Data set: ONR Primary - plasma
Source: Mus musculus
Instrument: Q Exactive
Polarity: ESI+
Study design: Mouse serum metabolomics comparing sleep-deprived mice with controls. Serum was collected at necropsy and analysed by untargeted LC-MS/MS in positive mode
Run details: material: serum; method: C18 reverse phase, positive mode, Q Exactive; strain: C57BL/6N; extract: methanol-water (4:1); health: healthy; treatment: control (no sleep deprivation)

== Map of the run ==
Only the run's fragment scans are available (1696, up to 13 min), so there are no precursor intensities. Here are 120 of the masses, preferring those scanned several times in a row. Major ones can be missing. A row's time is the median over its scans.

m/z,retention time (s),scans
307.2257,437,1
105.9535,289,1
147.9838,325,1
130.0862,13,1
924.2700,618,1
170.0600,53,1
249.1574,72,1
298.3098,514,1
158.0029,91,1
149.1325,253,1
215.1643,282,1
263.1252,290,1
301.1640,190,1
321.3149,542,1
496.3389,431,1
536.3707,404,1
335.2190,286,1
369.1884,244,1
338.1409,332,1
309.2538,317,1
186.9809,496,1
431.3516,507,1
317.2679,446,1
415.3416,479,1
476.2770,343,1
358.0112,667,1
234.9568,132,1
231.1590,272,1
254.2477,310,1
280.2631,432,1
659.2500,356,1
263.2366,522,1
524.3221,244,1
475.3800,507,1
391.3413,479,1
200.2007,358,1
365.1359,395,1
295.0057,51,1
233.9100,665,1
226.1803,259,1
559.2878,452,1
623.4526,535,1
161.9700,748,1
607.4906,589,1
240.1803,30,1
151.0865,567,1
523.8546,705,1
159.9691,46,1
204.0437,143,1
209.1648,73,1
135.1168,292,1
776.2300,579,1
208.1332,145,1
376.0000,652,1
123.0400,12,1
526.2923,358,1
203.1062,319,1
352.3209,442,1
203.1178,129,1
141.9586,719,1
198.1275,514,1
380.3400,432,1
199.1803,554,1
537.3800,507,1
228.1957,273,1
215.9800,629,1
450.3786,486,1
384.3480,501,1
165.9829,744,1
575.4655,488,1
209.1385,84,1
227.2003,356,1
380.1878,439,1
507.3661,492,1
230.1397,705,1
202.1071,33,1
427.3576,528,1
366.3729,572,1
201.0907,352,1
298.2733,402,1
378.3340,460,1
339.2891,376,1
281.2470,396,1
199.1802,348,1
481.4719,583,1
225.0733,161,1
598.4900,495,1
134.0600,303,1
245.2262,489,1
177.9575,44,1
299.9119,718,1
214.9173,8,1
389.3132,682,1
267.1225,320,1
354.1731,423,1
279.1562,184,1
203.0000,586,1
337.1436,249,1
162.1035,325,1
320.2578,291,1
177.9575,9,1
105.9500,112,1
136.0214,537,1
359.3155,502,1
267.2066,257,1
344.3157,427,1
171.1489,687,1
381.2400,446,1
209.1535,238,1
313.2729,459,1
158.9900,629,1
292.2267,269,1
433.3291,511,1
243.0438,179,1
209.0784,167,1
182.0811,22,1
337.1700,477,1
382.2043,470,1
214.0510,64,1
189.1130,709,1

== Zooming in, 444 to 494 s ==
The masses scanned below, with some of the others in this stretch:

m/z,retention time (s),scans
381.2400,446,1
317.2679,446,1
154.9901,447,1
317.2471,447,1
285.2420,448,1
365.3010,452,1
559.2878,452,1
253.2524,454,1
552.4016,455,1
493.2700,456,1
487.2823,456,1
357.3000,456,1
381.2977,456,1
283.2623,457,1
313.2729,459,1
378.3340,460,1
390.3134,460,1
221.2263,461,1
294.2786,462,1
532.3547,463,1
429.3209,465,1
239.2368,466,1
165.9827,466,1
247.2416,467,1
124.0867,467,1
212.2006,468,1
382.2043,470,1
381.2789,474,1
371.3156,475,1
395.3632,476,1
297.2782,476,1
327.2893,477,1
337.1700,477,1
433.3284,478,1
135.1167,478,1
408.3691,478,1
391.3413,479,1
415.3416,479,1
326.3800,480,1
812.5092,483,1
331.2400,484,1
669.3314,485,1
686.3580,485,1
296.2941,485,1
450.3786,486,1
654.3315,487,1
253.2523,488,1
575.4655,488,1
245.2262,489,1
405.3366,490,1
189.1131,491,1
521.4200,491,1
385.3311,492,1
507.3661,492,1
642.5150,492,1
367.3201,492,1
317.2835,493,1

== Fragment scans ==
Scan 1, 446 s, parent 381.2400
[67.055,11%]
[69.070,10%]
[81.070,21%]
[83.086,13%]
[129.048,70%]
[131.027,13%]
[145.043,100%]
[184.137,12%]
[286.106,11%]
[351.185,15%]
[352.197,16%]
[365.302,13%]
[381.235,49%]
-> By mass alone: 83.086 C6H11+, 81.070 C6H9+, 69.070 C5H9+, 67.055 C5H7+. Tentative formulas, best first: C17H37N2O5S+ 0.12.

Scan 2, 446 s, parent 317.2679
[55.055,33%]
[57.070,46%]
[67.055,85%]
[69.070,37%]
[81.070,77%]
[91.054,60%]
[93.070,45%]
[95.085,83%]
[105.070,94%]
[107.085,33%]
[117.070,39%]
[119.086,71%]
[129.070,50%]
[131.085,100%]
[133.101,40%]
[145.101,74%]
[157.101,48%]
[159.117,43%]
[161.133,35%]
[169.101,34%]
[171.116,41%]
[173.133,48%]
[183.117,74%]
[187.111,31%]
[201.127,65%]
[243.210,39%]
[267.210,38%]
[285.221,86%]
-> Ion C18H37O4+, likely [M+H]+ of C18H36O4; structure open. (p = 0.71).
Peaks: 55.055 C4H7+; 57.070 C4H9+; 67.055 C5H7+; 69.070 C5H9+; 81.070 C6H9+; 91.054 C7H7+; 93.070 C7H9+; 95.085 C7H11+; 105.070 C8H9+; 107.085 C8H11+; 117.070 C9H9+; 119.086 C9H11+; 131.085 C10H11+; 133.101 C10H13+; 145.101 C11H13+; 159.117 C12H15+; 161.133 C12H17+; 173.133 C13H17+

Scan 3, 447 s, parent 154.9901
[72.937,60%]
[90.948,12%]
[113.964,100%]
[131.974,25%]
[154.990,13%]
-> Likely inorganic or metal-containing ion. (p = 0.80)

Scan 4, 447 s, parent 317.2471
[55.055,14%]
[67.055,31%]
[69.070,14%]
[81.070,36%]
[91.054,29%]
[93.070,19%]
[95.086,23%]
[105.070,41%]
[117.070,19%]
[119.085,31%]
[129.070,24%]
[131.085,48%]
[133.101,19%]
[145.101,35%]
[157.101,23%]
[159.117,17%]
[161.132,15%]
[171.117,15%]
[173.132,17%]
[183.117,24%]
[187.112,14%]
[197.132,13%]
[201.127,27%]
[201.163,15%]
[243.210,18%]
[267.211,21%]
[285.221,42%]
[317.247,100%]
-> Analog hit: 6-pentadeca-1,3,6,9-tetraenyloxan-2-one | CCCCCC=CCC=CCC=CC=CC1CCCC(=O)O1 | [M+H]+ | delta +14.0157 | +CH2. (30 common, 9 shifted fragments) So [M+H]+ of C21H32O2. Most simply one more CH2 (methylated form or homolog), position undetermined. The formula is firmer than the structure.
Peaks: 55.055 C4H7+; 67.055 C5H7+; 69.070 C5H9+; 81.070 C6H9+; 91.054 C7H7+; 93.070 C7H9+; 95.086 C7H11+; 105.070 C8H9+; 117.070 C9H9+; 119.085 C9H11+ (C12H22O2 lost); 129.070 C10H9+ (C11H24O2 lost); 131.085 C10H11+ (C11H22O2 lost); 133.101 C10H13+ (C11H20O2 lost); 145.101 C11H13+ (C10H20O2 lost); 157.101 C12H13+ (C9H20O2 lost); 159.117 C12H15+ (C9H18O2 lost); 161.132 C12H17+ (C9H16O2 lost); 171.117 C13H15+ (C8H18O2 lost); 173.132 C13H17+ (C8H16O2 lost); 187.112 C13H15O+ (C8H18O lost); 201.127 C14H17O+ (C7H16O lost); 201.163 C15H21+ (C6H12O2 lost); 243.210 C18H27+ (C3H6O2 lost); 267.211 C20H27+; 285.221 C20H29O+ (CH4O lost); 317.247 precursor

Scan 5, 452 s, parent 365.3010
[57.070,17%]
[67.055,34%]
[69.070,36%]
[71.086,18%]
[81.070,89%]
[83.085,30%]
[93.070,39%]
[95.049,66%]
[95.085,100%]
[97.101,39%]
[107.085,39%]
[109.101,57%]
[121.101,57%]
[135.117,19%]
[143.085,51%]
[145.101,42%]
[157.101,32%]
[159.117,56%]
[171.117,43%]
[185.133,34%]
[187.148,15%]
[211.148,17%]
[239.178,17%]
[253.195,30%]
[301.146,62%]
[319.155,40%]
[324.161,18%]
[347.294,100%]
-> By mass alone: 159.117 C12H15+, 157.101 C12H13+, 145.101 C11H13+, 143.085 C11H11+, 135.117 C10H15+, 121.101 C9H13+, 109.101 C8H13+, 107.085 C8H11+, 97.101 C7H13+, 95.085 C7H11+, 95.049 C6H7O+, 93.070 C7H9+, 83.085 C6H11+, 81.070 C6H9+, 71.086 C5H11+, 69.070 C5H9+, 67.055 C5H7+, 57.070 C4H9+.

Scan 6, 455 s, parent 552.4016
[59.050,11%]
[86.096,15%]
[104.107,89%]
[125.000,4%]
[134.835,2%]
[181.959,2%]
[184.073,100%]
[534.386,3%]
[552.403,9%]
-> LPC 20:0, C28H58NO7P, [M+H]+; lysophosphatidylcholine by its class-specific fragments.
Peaks: 59.050 C3H7O+; 86.096 C5H12N+; 104.107 C5H14NO+; 184.073 C5H15NO4P+; 552.403 precursor

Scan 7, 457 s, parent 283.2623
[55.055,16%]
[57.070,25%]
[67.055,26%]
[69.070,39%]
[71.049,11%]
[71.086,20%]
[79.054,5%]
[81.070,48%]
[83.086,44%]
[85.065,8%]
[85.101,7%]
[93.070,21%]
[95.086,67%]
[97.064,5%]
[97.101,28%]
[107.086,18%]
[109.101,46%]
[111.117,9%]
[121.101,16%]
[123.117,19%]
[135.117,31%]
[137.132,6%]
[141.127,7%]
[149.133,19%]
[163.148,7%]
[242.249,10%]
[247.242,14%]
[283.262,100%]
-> Ion C18H35O2+, likely [M+H]+ of C18H34O2; structure open. (p = 0.82).
Peaks: 55.055 C4H7+; 57.070 C4H9+; 67.055 C5H7+; 69.070 C5H9+; 71.049 C4H7O+; 71.086 C5H11+; 79.054 C6H7+; 81.070 C6H9+; 83.086 C6H11+; 85.065 C5H9O+ (C13H26O lost); 85.101 C6H13+ (C12H22O2 lost); 93.070 C7H9+; 95.086 C7H11+ (C11H24O2 lost); 97.064 C6H9O+ (C12H26O lost); 97.101 C7H13+ (C11H22O2 lost); 107.086 C8H11+; 109.101 C8H13+ (C10H22O2 lost); 111.117 C8H15+ (C10H20O2 lost); 121.101 C9H13+; 123.117 C9H15+ (C9H20O2 lost); 135.117 C10H15+; 137.132 C10H17+ (C8H18O2 lost); 141.127 C9H17O+ (C9H18O lost); 149.133 C11H17+; 247.242 C18H31+ (2 H2O lost); 283.262 precursor

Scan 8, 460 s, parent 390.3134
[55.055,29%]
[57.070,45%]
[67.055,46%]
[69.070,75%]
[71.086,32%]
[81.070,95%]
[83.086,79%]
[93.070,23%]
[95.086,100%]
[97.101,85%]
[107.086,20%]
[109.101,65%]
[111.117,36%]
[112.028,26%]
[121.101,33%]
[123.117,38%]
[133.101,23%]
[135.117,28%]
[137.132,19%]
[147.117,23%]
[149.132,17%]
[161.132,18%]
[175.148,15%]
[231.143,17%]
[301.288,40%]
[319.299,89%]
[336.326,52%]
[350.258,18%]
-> By mass alone: 161.132 C12H17+, 149.132 C11H17+, 147.117 C11H15+, 137.132 C10H17+, 135.117 C10H15+, 133.101 C10H13+, 123.117 C9H15+, 121.101 C9H13+, 111.117 C8H15+, 109.101 C8H13+, 107.086 C8H11+, 97.101 C7H13+, 95.086 C7H11+, 93.070 C7H9+, 83.086 C6H11+, 81.070 C6H9+, 71.086 C5H11+, 69.070 C5H9+, 67.055 C5H7+, 57.070 C4H9+, 55.055 C4H7+.

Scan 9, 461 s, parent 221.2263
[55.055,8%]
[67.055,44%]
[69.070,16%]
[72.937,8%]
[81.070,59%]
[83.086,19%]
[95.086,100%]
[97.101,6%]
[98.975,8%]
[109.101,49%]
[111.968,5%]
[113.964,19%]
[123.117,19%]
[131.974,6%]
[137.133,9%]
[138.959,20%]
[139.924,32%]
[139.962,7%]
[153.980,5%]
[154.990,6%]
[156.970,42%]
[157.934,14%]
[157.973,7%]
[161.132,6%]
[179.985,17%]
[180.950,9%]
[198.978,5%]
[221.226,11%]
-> Ion formula C16H29+; adduct and structure open. (p = 0.95).
Peaks: 55.055 C4H7+ (C12H22 lost); 67.055 C5H7+ (C11H22 lost); 69.070 C5H9+ (C11H20 lost); 81.070 C6H9+ (C10H20 lost); 83.086 C6H11+ (C10H18 lost); 95.086 C7H11+ (C9H18 lost); 97.101 C7H13+ (C9H16 lost); 109.101 C8H13+ (C8H16 lost); 123.117 C9H15+ (C7H14 lost); 137.133 C10H17+ (C6H12 lost); 221.226 precursor

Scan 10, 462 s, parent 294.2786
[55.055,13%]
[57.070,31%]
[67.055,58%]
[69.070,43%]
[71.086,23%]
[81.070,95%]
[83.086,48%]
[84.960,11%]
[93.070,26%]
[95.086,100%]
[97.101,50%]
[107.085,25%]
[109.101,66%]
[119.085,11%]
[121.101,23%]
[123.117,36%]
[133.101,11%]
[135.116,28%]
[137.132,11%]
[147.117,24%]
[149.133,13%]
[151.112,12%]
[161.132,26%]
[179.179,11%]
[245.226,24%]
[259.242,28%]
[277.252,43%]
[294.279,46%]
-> Tentative composition C19H36NO+. Another ion of the same compound would help confirm this. (p = 0.88).
Peaks: 55.055 C4H7+; 57.070 C4H9+; 67.055 C5H7+; 69.070 C5H9+; 71.086 C5H11+; 81.070 C6H9+; 83.086 C6H11+; 93.070 C7H9+; 95.086 C7H11+ (C12H25NO lost); 97.101 C7H13+ (C12H23NO lost); 107.085 C8H11+ (C11H25NO lost); 109.101 C8H13+ (C11H23NO lost); 119.085 C9H11+; 121.101 C9H13+ (C10H23NO lost); 123.117 C9H15+ (C10H21NO lost); 133.101 C10H13+; 135.116 C10H15+ (C9H21NO lost); 137.132 C10H17+ (C9H19NO lost); 147.117 C11H15+; 149.133 C11H17+ (C8H19NO lost); 151.112 C10H15O+ (C9H21N lost); 161.132 C12H17+; 179.179 C13H23+ (C6H13NO lost); 245.226 C18H29+; 259.242 C19H31+ (H2O + NH3 lost); 277.252 C19H33O+ (NH3 lost); 294.279 precursor

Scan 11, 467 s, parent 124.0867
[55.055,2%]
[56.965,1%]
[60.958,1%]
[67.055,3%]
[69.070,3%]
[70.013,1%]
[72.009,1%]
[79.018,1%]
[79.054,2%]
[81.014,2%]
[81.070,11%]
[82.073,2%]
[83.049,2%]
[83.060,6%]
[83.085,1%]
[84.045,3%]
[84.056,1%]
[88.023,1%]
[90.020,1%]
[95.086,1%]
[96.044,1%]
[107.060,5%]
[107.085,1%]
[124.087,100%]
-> Ion formula C6H10N3+; adduct and structure open.

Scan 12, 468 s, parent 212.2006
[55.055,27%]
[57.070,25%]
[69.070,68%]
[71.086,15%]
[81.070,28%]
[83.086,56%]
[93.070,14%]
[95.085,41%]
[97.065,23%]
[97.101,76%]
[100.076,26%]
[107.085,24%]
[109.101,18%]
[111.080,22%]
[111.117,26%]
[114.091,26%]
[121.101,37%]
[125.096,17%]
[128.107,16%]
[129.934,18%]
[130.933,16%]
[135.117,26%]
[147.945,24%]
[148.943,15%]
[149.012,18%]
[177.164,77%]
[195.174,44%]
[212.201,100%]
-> Ion formula C13H26NO+; adduct and structure open. (p = 1.00).
Peaks: 55.055 C4H7+ (C9H19NO lost); 57.070 C4H9+ (C9H17NO lost); 69.070 C5H9+ (C8H17NO lost); 71.086 C5H11+ (C8H15NO lost); 81.070 C6H9+ (C7H17NO lost); 83.086 C6H11+ (C7H15NO lost); 93.070 C7H9+; 95.085 C7H11+ (C6H15NO lost); 97.065 C6H9O+ (C7H17N lost); 97.101 C7H13+ (C6H13NO lost); 100.076 C5H10NO+ (C8H16 lost); 107.085 C8H11+; 109.101 C8H13+ (C5H13NO lost); 111.080 C7H11O+ (C6H15N lost); 111.117 C8H15+ (C5H11NO lost); 114.091 C6H12NO+ (C7H14 lost); 125.096 C8H13O+ (C5H13N lost); 128.107 C7H14NO+ (C6H12 lost); 135.117 C10H15+; 177.164 C13H21+ (H2O + NH3 lost); 195.174 C13H23O+ (NH3 lost); 212.201 precursor

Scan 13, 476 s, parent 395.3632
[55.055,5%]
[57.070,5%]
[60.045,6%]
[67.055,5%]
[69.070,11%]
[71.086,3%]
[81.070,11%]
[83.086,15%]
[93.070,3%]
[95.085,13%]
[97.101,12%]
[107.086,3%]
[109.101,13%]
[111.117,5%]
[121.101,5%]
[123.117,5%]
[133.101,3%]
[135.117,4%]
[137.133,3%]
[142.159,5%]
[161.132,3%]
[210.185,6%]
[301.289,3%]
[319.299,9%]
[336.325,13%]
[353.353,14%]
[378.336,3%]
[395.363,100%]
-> Tentative composition C24H47N2O2+. (p = 0.78).
Peaks: 55.055 C4H7+; 57.070 C4H9+; 60.045 C2H6NO+; 67.055 C5H7+; 69.070 C5H9+; 71.086 C5H11+; 81.070 C6H9+; 83.086 C6H11+; 93.070 C7H9+; 95.085 C7H11+; 97.101 C7H13+; 107.086 C8H11+; 109.101 C8H13+; 111.117 C8H15+; 121.101 C9H13+; 123.117 C9H15+; 133.101 C10H13+; 135.117 C10H15+; 137.133 C10H17+; 142.159 C9H20N+; 161.132 C12H17+; 210.185 C13H24NO+ (C11H23NO lost); 301.289 C22H37+; 319.299 C22H39O+ (C2H8N2O lost); 336.325 C22H42NO+ (C2H5NO lost); 353.353 C22H45N2O+ (C2H2O lost); 378.336 C24H44NO2+ (NH3 lost); 395.363 precursor

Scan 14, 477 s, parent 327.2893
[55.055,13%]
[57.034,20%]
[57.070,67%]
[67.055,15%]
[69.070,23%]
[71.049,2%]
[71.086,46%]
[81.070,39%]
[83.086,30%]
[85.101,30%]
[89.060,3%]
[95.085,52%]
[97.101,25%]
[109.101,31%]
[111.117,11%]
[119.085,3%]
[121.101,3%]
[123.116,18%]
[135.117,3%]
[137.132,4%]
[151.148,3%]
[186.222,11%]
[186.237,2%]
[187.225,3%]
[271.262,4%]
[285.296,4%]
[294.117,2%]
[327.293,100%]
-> The ion is best explained as C20H39O3+.
Peaks: 55.055 C4H7+; 57.034 C3H5O+; 57.070 C4H9+; 67.055 C5H7+; 69.070 C5H9+; 71.086 C5H11+; 81.070 C6H9+; 83.086 C6H11+; 85.101 C6H13+; 95.085 C7H11+; 97.101 C7H13+; 109.101 C8H13+; 111.117 C8H15+; 123.116 C9H15+; 135.117 C10H15+; 137.132 C10H17+ (C10H22O3 lost); 151.148 C11H19+ (C9H20O3 lost); 327.293 precursor

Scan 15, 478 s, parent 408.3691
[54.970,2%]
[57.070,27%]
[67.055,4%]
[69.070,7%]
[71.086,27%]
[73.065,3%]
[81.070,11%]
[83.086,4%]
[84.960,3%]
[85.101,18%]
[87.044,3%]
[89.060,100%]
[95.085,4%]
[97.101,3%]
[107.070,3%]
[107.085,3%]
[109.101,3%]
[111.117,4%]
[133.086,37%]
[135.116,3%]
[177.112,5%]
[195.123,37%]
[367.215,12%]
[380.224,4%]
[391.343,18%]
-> Ion C22H50NO5+, likely [M+NH4]+ of C22H46O5; structure open. (p = 0.95). Likely class: Organooxygen compounds.
Structure candidates for C22H46O5 [M+NH4]+, most likely first: 2-[2-[2-(2-tetradecoxyethoxy)ethoxy]ethoxy]ethanol, CCCCCCCCCCCCCCOCCOCCOCCOCCO, p=0.62; other, p=0.38
Peaks: 57.070 C4H9+; 67.055 C5H7+; 69.070 C5H9+; 71.086 C5H11+; 81.070 C6H9+; 83.086 C6H11+; 85.101 C6H13+; 111.117 C8H15+; 195.123 C8H19O5+; 391.343 C22H47O5+ (NH3 lost)

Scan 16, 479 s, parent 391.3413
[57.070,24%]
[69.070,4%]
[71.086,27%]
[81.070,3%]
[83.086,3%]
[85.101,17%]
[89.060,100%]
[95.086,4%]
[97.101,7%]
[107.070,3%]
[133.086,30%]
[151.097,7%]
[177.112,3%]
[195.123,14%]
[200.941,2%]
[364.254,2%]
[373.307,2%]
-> Appears at about the same time as scan 15, and the two masses fit one molecule, C22H46O5, as [M+NH4]+ there and [M+H]+ here. [M+H]+ of C22H46O5; a weak lead is 2-[2-[2-(2-tetradecoxyethoxy)ethoxy]ethoxy]ethanol, CCCCCCCCCCCCCCOCCOCCOCCOCCO or something close to it. (p = 0.65). Likely class: Organooxygen compounds.
Peaks: 57.070 C4H9+; 71.086 C5H11+; 85.101 C6H13+; 97.101 C7H13+; 151.097 C6H15O4+; 195.123 C8H19O5+ (C14H28 lost)

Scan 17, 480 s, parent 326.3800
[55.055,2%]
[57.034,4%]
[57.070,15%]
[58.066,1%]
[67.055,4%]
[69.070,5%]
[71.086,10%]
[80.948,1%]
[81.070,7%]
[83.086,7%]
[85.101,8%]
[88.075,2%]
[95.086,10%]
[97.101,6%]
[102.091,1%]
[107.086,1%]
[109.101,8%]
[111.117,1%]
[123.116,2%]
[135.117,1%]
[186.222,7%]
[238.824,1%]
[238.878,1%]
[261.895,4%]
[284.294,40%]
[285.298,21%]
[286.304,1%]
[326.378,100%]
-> By mass alone: 123.116 C9H15+, 109.101 C8H13+, 97.101 C7H13+, 95.086 C7H11+, 85.101 C6H13+, 83.086 C6H11+, 81.070 C6H9+, 71.086 C5H11+, 69.070 C5H9+, 67.055 C5H7+, 57.070 C4H9+, 57.034 C3H5O+.

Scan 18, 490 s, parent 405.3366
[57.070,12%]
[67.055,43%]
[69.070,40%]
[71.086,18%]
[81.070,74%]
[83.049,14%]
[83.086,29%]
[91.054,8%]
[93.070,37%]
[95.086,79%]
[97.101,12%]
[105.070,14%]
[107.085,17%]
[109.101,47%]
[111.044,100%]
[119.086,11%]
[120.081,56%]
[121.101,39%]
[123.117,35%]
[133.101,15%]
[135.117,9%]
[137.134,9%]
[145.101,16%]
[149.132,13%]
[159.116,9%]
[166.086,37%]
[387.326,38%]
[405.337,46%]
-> Formula only (level 4): ion C26H45O3+; adduct uncertain.
Peaks: 57.070 C4H9+; 67.055 C5H7+; 69.070 C5H9+; 71.086 C5H11+; 81.070 C6H9+; 83.049 C5H7O+; 83.086 C6H11+; 91.054 C7H7+; 93.070 C7H9+; 95.086 C7H11+; 97.101 C7H13+; 105.070 C8H9+; 107.085 C8H11+; 109.101 C8H13+; 111.044 C6H7O2+; 119.086 C9H11+; 121.101 C9H13+; 123.117 C9H15+; 133.101 C10H13+; 135.117 C10H15+; 145.101 C11H13+; 149.132 C11H17+; 159.116 C12H15+; 387.326 C26H43O2+ (H2O lost); 405.337 precursor

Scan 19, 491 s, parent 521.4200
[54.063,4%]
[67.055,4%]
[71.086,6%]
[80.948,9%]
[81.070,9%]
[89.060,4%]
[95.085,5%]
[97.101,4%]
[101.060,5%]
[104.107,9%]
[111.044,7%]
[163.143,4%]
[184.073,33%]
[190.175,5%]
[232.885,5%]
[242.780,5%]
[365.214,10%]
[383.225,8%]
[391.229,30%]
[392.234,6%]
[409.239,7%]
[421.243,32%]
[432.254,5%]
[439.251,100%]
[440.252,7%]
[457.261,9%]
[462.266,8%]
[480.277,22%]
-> By mass alone: 111.044 C6H7O2+, 104.107 C5H14NO+, 81.070 C6H9+, 71.086 C5H11+.

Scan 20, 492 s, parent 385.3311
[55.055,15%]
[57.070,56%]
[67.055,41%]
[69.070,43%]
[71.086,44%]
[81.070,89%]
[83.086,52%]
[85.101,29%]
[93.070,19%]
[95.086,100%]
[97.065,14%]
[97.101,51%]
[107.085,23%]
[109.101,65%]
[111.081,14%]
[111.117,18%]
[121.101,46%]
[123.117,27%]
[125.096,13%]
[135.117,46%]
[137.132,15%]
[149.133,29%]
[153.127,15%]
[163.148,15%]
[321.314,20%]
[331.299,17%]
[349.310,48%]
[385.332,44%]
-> Ion C23H45O4+, likely [M+H]+ of C23H44O4; structure open. (p = 0.77). Likely class: Fatty Acyls.
Structure candidates for C23H44O4 [M+H]+, most likely first: Tricosanedioic acid, O=C(O)CCCCCCCCCCCCCCCCCCCCCC(=O)O, p=0.07; other, p=0.93
Peaks: 55.055 C4H7+; 57.070 C4H9+; 67.055 C5H7+; 69.070 C5H9+; 71.086 C5H11+; 81.070 C6H9+; 83.086 C6H11+; 85.101 C6H13+; 93.070 C7H9+; 95.086 C7H11+; 97.065 C6H9O+; 97.101 C7H13+; 107.085 C8H11+; 109.101 C8H13+; 111.081 C7H11O+; 111.117 C8H15+; 121.101 C9H13+; 123.117 C9H15+; 125.096 C8H13O+; 135.117 C10H15+; 137.132 C10H17+; 149.133 C11H17+; 153.127 C10H17O+; 163.148 C12H19+; 321.314 C22H41O+ (CH2O2 + H2O lost); 331.299 C23H39O+ (3 H2O lost); 349.310 C23H41O2+ (2 H2O lost); 385.332 precursor

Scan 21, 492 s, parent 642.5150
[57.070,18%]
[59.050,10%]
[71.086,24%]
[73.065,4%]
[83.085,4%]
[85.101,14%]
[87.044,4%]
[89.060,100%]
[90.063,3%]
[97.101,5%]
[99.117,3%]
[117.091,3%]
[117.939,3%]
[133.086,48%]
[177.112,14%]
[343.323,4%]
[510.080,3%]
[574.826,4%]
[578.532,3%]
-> Ion C33H72NO10+, likely [M+NH4]+ of C33H68O10; structure open. (p = 0.96).
Peaks: 57.070 C4H9+; 59.050 C3H7O+; 71.086 C5H11+; 73.065 C4H9O+; 85.101 C6H13+; 89.060 C4H9O2+; 97.101 C7H13+; 133.086 C6H13O3+; 177.112 C8H17O4+

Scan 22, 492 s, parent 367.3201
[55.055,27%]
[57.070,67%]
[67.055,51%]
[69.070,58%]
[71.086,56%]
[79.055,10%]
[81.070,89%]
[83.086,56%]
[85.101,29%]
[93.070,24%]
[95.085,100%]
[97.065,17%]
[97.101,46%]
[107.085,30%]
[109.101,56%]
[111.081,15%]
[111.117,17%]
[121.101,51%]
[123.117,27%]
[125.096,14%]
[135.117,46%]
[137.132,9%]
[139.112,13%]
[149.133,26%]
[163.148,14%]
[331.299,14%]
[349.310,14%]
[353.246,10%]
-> Appears at about the same time as scan 20, and the two masses fit one molecule, C23H44O4, as [M+H]+ there and [M+H-H2O]+ here. [M+H-H2O]+ of MG 20:1, C23H44O4. (p = 0.92).
Peaks: 55.055 C4H7+; 57.070 C4H9+; 67.055 C5H7+; 69.070 C5H9+; 71.086 C5H11+; 79.055 C6H7+; 81.070 C6H9+; 83.086 C6H11+; 85.101 C6H13+; 93.070 C7H9+; 95.085 C7H11+; 97.065 C6H9O+; 97.101 C7H13+; 107.085 C8H11+; 109.101 C8H13+; 111.081 C7H11O+; 111.117 C8H15+; 121.101 C9H13+; 123.117 C9H15+; 125.096 C8H13O+; 135.117 C10H15+; 137.132 C10H17+; 139.112 C9H15O+; 149.133 C11H17+; 163.148 C12H19+; 331.299 C23H39O+ (2 H2O lost); 349.310 C23H41O2+ (H2O lost)

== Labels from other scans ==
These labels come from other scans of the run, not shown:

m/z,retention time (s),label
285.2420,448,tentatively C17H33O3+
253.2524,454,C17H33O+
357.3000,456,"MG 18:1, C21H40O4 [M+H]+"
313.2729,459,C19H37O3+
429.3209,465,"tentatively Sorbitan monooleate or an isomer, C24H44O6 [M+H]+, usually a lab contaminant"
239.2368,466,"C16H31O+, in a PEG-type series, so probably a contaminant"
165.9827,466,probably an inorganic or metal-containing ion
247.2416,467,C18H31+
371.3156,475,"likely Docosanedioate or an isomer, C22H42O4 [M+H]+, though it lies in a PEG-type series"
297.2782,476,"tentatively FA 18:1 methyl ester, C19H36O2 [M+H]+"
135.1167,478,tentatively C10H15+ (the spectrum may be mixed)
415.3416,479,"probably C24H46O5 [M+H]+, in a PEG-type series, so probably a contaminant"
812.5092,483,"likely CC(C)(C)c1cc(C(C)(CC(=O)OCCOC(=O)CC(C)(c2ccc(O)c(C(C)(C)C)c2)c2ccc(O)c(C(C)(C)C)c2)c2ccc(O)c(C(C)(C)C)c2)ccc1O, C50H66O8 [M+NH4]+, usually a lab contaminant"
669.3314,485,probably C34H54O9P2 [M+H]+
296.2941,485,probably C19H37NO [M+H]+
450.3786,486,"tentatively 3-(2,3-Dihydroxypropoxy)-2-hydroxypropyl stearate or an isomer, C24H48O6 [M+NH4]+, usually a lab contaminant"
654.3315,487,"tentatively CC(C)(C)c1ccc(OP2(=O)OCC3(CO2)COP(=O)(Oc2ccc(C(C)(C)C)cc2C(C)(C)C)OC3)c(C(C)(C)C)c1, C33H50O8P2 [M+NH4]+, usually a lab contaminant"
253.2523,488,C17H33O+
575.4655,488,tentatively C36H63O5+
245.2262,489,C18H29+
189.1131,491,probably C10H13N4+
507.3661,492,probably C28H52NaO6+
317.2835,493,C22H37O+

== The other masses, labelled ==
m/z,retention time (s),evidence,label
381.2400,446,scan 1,not assigned
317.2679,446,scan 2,probably C18H36O4 [M+H]+
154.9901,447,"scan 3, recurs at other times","probably an inorganic or metal-containing ion (perhaps background, or a peak's tail)"
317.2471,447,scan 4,probably C21H32O2 [M+H]+
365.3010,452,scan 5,not assigned
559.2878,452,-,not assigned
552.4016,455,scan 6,"LPC 20:0, C28H58NO7P [M+H]+"
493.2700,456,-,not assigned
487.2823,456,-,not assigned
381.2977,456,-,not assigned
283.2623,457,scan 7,"probably C18H34O2 [M+H]+, in a PEG-type series, so probably a contaminant"
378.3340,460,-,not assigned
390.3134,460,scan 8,not assigned
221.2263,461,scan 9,C16H29+
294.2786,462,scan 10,tentatively C19H36NO+
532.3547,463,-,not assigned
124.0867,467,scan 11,probably C6H10N3+
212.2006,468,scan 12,C13H26NO+
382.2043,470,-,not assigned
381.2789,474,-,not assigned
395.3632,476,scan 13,tentatively C24H47N2O2+
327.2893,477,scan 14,"C20H39O3+, in a PEG-type series, so probably a contaminant"
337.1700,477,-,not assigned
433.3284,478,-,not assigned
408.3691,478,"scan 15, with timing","probably [M+NH4]+ of the molecule that gives 391.3413 (C22H46O5), usually a lab contaminant"
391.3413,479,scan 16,"tentatively 2-[2-[2-(2-tetradecoxyethoxy)ethoxy]ethoxy]ethanol or an isomer, C22H46O5 [M+H]+, usually a lab contaminant"
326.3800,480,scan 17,not assigned
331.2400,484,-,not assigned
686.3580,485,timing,probably [M+NH4]+ of the molecule that gives 669.3314 (C34H54O9P2)
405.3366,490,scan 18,C26H45O3+
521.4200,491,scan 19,not assigned
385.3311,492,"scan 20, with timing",probably [M+H]+ of the molecule that gives 367.3201 (MG 20:1)
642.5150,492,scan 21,probably C33H68O10 [M+NH4]+
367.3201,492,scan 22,"MG 20:1, C23H44O4 [M+H-H2O]+"

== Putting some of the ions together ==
- At 479 s, 2 masses probably come from one molecule, tentatively 2-[2-[2-(2-tetradecoxyethoxy)ethoxy]ethoxy]ethanol or an isomer (C22H46O5), usually a lab contaminant: 391.3413 [M+H]+ and 408.3691 [M+NH4]+.
- At 485 s, 2 masses probably come from one molecule, C34H54O9P2: 669.3314 [M+H]+ and 686.3580 [M+NH4]+.
- At 492 s, 2 masses probably come from one molecule, MG 20:1 (C23H44O4): 367.3201 [M+H-H2O]+ and 385.3311 [M+H]+.